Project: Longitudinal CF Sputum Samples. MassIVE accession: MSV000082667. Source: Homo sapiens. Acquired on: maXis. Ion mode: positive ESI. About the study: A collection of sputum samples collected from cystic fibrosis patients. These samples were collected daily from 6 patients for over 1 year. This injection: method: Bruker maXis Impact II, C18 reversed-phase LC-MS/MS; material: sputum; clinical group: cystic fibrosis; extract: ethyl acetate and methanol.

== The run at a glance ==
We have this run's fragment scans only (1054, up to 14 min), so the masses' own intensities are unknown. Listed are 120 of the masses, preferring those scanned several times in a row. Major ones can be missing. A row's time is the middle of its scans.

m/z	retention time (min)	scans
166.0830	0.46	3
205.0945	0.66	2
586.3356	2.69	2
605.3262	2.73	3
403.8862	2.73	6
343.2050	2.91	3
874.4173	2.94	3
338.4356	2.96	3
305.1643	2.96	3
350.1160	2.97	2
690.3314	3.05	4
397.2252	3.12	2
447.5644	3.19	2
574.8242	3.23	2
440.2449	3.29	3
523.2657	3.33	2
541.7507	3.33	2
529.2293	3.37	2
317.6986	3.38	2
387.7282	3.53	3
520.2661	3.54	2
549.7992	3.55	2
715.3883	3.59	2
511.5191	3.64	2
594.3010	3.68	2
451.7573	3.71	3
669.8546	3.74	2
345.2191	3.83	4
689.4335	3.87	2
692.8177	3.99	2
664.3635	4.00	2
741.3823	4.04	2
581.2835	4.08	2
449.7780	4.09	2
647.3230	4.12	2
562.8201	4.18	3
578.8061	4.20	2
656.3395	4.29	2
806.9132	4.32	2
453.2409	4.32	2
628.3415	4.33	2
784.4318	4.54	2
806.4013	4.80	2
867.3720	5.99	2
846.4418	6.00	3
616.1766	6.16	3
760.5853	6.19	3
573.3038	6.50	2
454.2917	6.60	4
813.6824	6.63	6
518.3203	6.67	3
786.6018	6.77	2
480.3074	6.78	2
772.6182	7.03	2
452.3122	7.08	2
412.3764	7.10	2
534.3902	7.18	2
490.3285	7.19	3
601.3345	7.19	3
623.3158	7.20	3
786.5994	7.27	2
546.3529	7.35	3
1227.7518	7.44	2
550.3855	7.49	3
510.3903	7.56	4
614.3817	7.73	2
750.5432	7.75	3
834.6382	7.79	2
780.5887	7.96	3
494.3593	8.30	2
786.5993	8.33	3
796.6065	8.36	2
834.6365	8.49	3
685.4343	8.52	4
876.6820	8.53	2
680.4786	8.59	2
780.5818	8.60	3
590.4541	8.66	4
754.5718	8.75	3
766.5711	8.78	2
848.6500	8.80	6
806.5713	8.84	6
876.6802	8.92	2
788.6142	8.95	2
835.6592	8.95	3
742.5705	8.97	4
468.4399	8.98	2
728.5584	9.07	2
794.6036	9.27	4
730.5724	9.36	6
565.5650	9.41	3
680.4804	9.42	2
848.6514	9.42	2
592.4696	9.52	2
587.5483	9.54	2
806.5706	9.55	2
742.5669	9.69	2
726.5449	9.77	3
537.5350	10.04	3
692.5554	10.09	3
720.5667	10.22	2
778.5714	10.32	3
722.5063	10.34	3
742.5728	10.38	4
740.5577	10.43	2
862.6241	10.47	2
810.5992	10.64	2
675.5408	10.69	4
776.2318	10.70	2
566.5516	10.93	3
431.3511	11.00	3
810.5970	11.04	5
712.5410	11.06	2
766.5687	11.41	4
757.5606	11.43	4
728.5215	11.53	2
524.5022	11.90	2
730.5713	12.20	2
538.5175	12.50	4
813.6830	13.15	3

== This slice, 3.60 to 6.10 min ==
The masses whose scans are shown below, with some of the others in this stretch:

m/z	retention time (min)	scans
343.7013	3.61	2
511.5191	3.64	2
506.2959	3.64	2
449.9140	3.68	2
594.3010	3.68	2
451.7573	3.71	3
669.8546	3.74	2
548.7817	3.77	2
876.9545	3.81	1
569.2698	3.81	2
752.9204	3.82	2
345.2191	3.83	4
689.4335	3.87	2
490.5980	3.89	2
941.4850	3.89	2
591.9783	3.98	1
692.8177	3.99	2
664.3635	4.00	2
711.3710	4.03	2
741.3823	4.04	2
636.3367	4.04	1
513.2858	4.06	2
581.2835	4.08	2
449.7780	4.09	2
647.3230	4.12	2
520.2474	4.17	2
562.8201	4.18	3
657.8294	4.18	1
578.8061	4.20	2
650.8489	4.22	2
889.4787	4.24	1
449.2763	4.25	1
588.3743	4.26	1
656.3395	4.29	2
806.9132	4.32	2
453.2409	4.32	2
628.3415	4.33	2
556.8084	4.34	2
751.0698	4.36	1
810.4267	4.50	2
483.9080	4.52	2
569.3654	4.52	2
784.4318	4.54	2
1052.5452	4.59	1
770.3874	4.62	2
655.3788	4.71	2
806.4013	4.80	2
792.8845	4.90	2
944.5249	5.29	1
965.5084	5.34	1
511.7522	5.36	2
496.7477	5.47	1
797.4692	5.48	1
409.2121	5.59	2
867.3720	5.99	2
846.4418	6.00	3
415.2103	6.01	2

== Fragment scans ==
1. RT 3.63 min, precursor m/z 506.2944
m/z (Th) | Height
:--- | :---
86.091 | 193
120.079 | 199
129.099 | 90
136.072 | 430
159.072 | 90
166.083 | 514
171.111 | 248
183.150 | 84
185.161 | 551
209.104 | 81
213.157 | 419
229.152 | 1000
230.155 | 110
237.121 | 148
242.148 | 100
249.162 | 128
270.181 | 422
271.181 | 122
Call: C25H40N5O6+; most likely C25H39N5O6 as [M+H]+. No structure assigned. Class: Polypeptides. This scan alone may not settle the call.
Peaks: 136.072: C3H10N3O3+; 183.150: C10H19N2O+; 242.148: C11H20N3O3+; 249.162: C19H21+; 270.181: C13H24N3O3+; 271.181: C17H23N2O+

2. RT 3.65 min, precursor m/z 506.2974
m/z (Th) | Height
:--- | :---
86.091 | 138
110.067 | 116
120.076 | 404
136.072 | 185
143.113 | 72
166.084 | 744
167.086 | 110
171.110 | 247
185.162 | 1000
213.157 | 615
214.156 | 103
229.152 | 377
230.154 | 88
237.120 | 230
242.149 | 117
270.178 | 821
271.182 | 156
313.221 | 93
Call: C25H40N5O6+; most likely C25H39N5O6 as [M+H]+. No structure assigned. Class: Polypeptides.
Peaks: 120.076: C3H10N3O2+; 136.072: C3H10N3O3+; 242.149: C11H20N3O3+; 313.221: C15H29N4O3+ (loss of C10H11NO3)

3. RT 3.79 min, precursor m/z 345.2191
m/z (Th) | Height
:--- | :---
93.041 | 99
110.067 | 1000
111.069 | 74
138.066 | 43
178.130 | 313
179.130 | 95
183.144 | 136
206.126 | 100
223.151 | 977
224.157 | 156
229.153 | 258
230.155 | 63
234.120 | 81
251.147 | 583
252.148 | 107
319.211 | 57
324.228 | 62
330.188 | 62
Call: Probably not a sample metabolite as such: magnesium adduct ion, MgC13H34N2O5Na+.

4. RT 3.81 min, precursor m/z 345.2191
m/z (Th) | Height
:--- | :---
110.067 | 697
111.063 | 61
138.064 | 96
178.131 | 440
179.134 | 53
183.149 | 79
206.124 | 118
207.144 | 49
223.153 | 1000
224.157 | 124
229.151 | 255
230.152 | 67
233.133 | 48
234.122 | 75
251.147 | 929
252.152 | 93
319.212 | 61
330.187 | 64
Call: Probably not a sample metabolite as such: magnesium adduct ion, MgC13H34N2O5Na+.

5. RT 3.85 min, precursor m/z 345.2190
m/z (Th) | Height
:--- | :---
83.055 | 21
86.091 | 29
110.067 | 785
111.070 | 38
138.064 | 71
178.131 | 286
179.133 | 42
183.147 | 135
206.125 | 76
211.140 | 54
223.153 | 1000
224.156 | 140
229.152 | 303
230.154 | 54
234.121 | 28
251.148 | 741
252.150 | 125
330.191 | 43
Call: Probably not a sample metabolite as such: magnesium adduct ion, MgC13H34N2O5Na+.

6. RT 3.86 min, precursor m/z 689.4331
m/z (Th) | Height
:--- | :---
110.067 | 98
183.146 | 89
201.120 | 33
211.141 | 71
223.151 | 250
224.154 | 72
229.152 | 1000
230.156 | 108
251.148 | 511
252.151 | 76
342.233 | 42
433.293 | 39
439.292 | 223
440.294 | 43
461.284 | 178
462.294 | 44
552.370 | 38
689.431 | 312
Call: C34H57N8O7+; most likely C34H56N8O7 as [M+H]+. No structure assigned.
Chance of each structure for C34H56N8O7 [M+H]+: CC(C)CC(NC(=O)C1CCCN1C(=O)C(CC(C)C)NC(=O)C1CCCN1C(=O)C(CC(C)C)NC(=O)C(N)Cc1cnc[nH]1)C(=O)O 0.28; none of these 0.72
Peaks: 223.151: C6H19N6O3+; 342.233: C12H32N5O6+; 689.431: precursor

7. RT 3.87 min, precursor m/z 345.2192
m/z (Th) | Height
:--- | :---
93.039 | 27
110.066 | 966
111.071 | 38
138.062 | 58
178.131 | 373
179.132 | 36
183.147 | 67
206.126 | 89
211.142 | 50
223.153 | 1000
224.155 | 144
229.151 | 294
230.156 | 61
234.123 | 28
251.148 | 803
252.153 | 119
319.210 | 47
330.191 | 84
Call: Probably not a sample metabolite as such: magnesium adduct ion, MgC13H34N2O5Na+.

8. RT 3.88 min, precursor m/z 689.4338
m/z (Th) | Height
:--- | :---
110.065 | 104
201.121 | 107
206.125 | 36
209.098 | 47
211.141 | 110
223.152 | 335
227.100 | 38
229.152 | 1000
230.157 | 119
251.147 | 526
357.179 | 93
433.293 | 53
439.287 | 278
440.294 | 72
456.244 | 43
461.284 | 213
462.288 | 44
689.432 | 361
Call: C34H57N8O7+; most likely C34H56N8O7 as [M+H]+. No structure assigned.
Chance of each structure for C34H56N8O7 [M+H]+: CC(C)CC(NC(=O)C1CCCN1C(=O)C(CC(C)C)NC(=O)C1CCCN1C(=O)C(CC(C)C)NC(=O)C(N)Cc1cnc[nH]1)C(=O)O 0.28; none of these 0.72

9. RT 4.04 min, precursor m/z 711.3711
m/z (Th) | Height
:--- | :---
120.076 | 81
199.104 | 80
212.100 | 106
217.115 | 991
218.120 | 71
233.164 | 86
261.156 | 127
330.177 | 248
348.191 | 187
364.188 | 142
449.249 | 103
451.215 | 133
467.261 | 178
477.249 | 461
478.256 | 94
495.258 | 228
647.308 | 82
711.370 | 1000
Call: C36H51N6O9+; most likely C36H50N6O9 as [M+H]+. No structure assigned. This scan alone may not settle the call.
Peaks: 120.076: C3H10N3O2+; 199.104: C4H15N4O5+; 233.164: C14H21N2O+; 348.191: C18H26N3O4+; 647.308: C35H43N4O8+; 711.370: precursor

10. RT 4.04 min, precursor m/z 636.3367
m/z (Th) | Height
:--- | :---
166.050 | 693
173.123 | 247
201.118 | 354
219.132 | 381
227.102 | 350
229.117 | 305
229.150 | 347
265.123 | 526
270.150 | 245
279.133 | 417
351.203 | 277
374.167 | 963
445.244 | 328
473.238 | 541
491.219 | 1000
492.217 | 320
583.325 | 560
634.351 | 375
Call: Tentative composition C29H51KN5O8+. Another ion of the same compound would help confirm this.
Peaks: 219.132: C9H19N2O4+; 227.102: C10H15N2O4+; 229.117: C10H17N2O4+; 265.123: C18H17O2+; 270.150: C17H20NO2+

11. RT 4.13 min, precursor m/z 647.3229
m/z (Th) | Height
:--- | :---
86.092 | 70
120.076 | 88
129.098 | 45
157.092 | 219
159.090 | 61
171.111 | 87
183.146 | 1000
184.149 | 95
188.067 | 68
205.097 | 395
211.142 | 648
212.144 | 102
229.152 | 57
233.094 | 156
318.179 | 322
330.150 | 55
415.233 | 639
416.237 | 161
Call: C31H47N6O7S+; most likely C31H46N6O7S as [M+H]+. No structure assigned.
Peaks: 120.076: C3H10N3O2+; 188.067: C6H10N3O4+; 205.097: C11H13N2O2+

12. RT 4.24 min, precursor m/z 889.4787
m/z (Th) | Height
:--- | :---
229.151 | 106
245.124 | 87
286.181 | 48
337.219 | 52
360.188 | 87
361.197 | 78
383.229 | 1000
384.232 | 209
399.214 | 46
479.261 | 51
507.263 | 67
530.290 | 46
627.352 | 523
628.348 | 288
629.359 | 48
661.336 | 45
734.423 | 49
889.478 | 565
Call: [M+H]+ of C46H64N8O10; a weak lead is CCC(C)C(NC(=O)C1CCCN1C(=O)CNC(=O)C1CCCN1C(=O)C(Cc1ccccc1)NC(=O)C1CCCN1C(=O)C(Cc1ccc(O)cc1)NC(=O)C(N)C(C)C)C(=O)O or something close to it.
Chance of each structure for C46H64N8O10 [M+H]+: CCC(C)C(NC(=O)C1CCCN1C(=O)CNC(=O)C1CCCN1C(=O)C(Cc1ccccc1)NC(=O)C1CCCN1C(=O)C(Cc1ccc(O)cc1)NC(=O)C(N)C(C)C)C(=O)O 0.38; none of these 0.62

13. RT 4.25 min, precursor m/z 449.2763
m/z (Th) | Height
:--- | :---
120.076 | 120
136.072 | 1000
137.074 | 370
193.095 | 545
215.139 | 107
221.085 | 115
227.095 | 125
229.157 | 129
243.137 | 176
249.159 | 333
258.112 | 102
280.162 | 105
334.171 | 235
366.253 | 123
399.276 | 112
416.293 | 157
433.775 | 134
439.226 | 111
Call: C23H37N4O5+; most likely C23H36N4O5 as [M+H]+. No structure assigned. Class: Polypeptides. This scan alone may not settle the call.
Peaks: 120.076: C3H10N3O2+; 136.072: C3H10N3O3+; 193.095: C10H13N2O2+; 215.139: C10H19N2O3+; 243.137: C16H19O2+; 249.159: C14H21N2O2+; 258.112: C15H16NO3+ (loss of C8H21N3O2)

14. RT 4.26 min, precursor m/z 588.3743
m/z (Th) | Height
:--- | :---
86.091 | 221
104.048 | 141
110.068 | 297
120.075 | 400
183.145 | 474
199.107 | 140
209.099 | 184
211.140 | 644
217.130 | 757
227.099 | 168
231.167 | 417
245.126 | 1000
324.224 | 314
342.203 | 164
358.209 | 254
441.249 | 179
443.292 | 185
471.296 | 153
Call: Tentative composition C31H50N5O6+.
Chance of each structure for C31H49N5O6 [M+H]+: CCC(C)C(NC(=O)C(NC(=O)C1CCCN1C(=O)C(N)Cc1ccccc1)C(C)CC)C(=O)NC(C(=O)O)C(C)C 0.10; CCC(C)C(NC(=O)C1CCCN1C(=O)C(N)Cc1ccccc1)C(=O)NC(CC(C)C)C(=O)NC(C(=O)O)C(C)C 0.08; none of these 0.82
Peaks: 104.048: C7H6N+; 120.075: C3H10N3O2+; 199.107: C9H15N2O3+; 211.140: C6H19N4O4+; 227.099: C5H15N4O6+; 324.224: C12H30N5O5+; 443.292: C26H39N2O4+ (loss of C5H11N3O2); 471.296: C26H39N4O4+ (loss of C5H11NO2)

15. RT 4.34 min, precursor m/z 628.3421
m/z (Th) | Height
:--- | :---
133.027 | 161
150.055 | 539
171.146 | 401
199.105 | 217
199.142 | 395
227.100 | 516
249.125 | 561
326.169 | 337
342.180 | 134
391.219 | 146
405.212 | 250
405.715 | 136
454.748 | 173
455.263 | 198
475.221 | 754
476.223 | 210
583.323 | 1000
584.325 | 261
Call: Precursor loses CH3NO to 583.323.

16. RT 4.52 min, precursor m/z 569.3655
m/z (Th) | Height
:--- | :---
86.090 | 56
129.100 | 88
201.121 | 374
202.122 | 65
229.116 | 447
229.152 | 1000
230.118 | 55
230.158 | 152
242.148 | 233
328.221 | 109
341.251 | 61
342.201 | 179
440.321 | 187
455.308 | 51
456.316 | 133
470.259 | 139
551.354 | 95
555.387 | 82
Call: Tentative composition C27H49N6O7+. This scan alone may not settle the call.
Peaks: 328.221: C16H30N3O4+; 342.201: C16H28N3O5+; 440.321: C22H42N5O4+ (loss of C5H7NO3); 456.316: C22H42N5O5+ (loss of C5H7NO2); 470.259: C21H36N5O7+ (loss of C6H13N); 551.354: C27H47N6O6+ (loss of H2O)

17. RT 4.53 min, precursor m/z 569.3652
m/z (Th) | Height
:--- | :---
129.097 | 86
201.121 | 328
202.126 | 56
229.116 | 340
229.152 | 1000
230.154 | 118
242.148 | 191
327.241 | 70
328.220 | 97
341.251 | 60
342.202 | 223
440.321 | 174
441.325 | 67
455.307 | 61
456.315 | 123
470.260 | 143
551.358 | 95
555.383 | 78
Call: Tentative composition C27H49N6O7+. This scan alone may not settle the call.
Peaks: 342.202: C16H28N3O5+; 440.321: C22H42N5O4+ (loss of C5H7NO3); 455.307: C24H43N2O6+ (loss of C3H6N4O); 456.315: C22H42N5O5+ (loss of C5H7NO2); 470.260: C21H36N5O7+ (loss of C6H13N); 551.358: C27H47N6O6+ (loss of H2O)

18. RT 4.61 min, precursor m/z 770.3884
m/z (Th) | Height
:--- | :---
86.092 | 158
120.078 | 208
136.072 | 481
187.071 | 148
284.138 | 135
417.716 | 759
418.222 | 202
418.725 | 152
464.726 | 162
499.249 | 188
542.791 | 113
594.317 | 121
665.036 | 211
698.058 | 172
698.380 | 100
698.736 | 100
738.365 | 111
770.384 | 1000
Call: Precursor loses CH4O to 738.365.

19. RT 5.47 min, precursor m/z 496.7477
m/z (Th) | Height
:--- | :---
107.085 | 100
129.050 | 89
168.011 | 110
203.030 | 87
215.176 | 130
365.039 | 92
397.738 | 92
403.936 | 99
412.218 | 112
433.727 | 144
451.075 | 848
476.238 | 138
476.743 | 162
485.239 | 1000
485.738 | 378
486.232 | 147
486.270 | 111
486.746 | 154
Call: Precursor loses HF to 476.743.

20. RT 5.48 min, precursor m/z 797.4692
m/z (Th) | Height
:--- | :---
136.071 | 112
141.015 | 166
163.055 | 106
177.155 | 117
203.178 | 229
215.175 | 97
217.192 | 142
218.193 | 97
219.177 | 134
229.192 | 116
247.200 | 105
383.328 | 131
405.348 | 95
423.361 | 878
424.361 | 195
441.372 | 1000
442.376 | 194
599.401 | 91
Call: The ion is C42H69O14+.
Chance of each structure for C42H68O14 [M+H]+: Soyasaponin III, CC1(C)CC(O)C2(C)CCC3(C)C(=CCC4C5(C)CCC(OC6OC(C(=O)O)C(O)C(O)C6OC6OC(CO)C(O)C(O)C6O)C(C)(CO)C5CCC43C)C2C1 0.19; CC1(C)CCC2(CO)C(O)CC3(C)C(=CCC4C5(C)CCC(OC6OC(C(=O)O)C(O)C(OC7OC(CO)C(O)C(O)C7O)C6O)C(C)(C)C5CCC43C)C2C1 0.07; none of these 0.74
Peaks: 163.055: C13H7+; 203.178: C15H23+; 383.328: C27H43O+; 405.348: C30H45+; 423.361: C30H47O+; 441.372: C30H49O2+; 599.401: C29H59O12+ (loss of C13H10O2)

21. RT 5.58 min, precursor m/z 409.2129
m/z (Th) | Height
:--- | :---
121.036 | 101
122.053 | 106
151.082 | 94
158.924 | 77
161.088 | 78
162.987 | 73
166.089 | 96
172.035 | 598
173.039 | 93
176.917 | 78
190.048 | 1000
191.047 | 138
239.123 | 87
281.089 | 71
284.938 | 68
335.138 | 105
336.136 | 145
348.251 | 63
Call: C24H29N2O4+; most likely C24H28N2O4 as [M+H]+. No structure assigned. This scan alone may not settle the call.
Peaks: 190.048: C10H8NO3+; 281.089: C16H13N2O3+ (loss of C8H16O); 335.138: C20H19N2O3+ (loss of C4H10O)

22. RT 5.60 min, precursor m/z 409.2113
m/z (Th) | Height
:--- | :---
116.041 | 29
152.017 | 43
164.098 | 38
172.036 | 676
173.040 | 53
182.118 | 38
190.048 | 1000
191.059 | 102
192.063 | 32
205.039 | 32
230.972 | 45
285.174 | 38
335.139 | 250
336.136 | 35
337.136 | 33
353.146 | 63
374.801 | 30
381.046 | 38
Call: C24H29N2O4+; most likely C24H28N2O4 as [M+H]+. No structure assigned. This scan alone may not settle the call.
Peaks: 190.048: C10H8NO3+; 191.059: C13H7N2+; 335.139: C20H19N2O3+ (loss of C4H10O); 353.146: C20H21N2O4+ (loss of C4H8)

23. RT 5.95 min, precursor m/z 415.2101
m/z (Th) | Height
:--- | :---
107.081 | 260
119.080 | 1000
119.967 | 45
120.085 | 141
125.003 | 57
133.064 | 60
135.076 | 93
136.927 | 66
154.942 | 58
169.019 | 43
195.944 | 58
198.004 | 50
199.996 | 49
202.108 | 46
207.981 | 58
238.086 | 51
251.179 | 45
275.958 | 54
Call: C24H31O6+; most likely C24H30O6 as [M+H]+. No structure assigned. Much of the strong signal is not assigned to this ion.

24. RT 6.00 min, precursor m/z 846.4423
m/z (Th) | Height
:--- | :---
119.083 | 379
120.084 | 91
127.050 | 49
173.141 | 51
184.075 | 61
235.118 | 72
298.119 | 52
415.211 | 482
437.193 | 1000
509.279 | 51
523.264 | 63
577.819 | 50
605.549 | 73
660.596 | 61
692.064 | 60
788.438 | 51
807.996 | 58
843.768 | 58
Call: Comes out with scan 23, and together they fit one molecule, C24H30O6, as [M+H]+ there and [2M+NH4]+ here. [2M+NH4]+ of C24H30O6; a weak lead is Austinoneol, C=C1C2(C)CC3=C(C)C4(C=CC(=O)OC4(C)C)CCC3(C)C1(C(=O)OC)C(=O)C2O or something close to it. Another ion of the same compound would help confirm this.
Peaks: 235.118: C10H19O6+; 415.211: C24H31O6+; 523.264: C31H39O7+; 788.438: C46H62NO10+ (loss of C2H2O2)

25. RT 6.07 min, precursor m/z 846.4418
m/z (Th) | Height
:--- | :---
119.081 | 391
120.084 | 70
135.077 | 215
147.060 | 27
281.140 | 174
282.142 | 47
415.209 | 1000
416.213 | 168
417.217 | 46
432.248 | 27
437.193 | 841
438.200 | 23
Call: Comes out with scan 23, and the two masses fit one molecule, C24H30O6, as [M+H]+ there and [2M+NH4]+ here. [2M+NH4]+ of C24H30O6; a weak lead is Austinoneol, C=C1C2(C)CC3=C(C)C4(C=CC(=O)OC4(C)C)CCC3(C)C1(C(=O)OC)C(=O)C2O or something close to it. Another ion of the same compound would help confirm this.
Peaks: 415.209: C24H31O6+

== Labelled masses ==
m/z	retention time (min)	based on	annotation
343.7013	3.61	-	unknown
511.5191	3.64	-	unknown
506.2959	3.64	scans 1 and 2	probably C25H39N5O6 [M+H]+
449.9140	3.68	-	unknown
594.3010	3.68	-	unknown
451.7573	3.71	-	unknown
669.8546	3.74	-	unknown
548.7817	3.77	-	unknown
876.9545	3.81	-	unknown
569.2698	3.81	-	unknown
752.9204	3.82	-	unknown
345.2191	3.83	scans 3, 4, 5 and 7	probably a magnesium adduct ion
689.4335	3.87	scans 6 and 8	probably C34H56N8O7 [M+H]+
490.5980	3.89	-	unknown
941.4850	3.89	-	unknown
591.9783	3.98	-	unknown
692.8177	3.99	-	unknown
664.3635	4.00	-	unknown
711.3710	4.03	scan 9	probably C36H50N6O9 [M+H]+
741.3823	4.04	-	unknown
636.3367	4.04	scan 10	tentatively C29H51KN5O8+
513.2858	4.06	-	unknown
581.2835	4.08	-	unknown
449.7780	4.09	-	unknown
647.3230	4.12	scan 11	probably C31H46N6O7S [M+H]+
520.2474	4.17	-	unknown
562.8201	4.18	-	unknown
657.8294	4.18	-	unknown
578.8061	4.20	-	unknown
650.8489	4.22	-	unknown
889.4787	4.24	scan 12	tentatively CCC(C)C(NC(=O)C1CCCN1C(=O)CNC(=O)C1CCCN1C(=O)C(Cc1ccccc1)NC(=O)C1CCCN1C(=O)C(Cc1ccc(O)cc1)NC(=O)C(N)C(C)C)C(=O)O or an isomer, C46H64N8O10 [M+H]+
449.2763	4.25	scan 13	probably C23H36N4O5 [M+H]+
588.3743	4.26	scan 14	tentatively C31H50N5O6+
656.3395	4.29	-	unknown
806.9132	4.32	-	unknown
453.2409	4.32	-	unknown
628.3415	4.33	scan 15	unknown
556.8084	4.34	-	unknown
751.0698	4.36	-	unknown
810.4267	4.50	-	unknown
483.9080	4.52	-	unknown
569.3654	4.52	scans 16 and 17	tentatively C27H49N6O7+
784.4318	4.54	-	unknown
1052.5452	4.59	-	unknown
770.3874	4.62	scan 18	unknown
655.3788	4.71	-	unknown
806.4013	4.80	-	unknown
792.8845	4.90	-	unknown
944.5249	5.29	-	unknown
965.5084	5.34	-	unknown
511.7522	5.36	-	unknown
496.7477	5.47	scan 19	unknown
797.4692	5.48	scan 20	C42H69O14+
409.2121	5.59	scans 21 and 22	probably C24H28N2O4 [M+H]+
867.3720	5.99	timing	probably [2M+K]+ of the molecule that gives 846.4418 (tentatively Austinoneol or an isomer)
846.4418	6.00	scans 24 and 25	tentatively Austinoneol or an isomer, C24H30O6 [2M+NH4]+
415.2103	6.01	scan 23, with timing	probably [M+H]+ of the molecule that gives 846.4418 (tentatively Austinoneol or an isomer)

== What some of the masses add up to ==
- At 6.00 min, 3 masses probably come from one molecule, tentatively Austinoneol or an isomer (C24H30O6): 846.4418 [2M+NH4]+, 415.2103 [M+H]+ and 867.3720 [2M+K]+.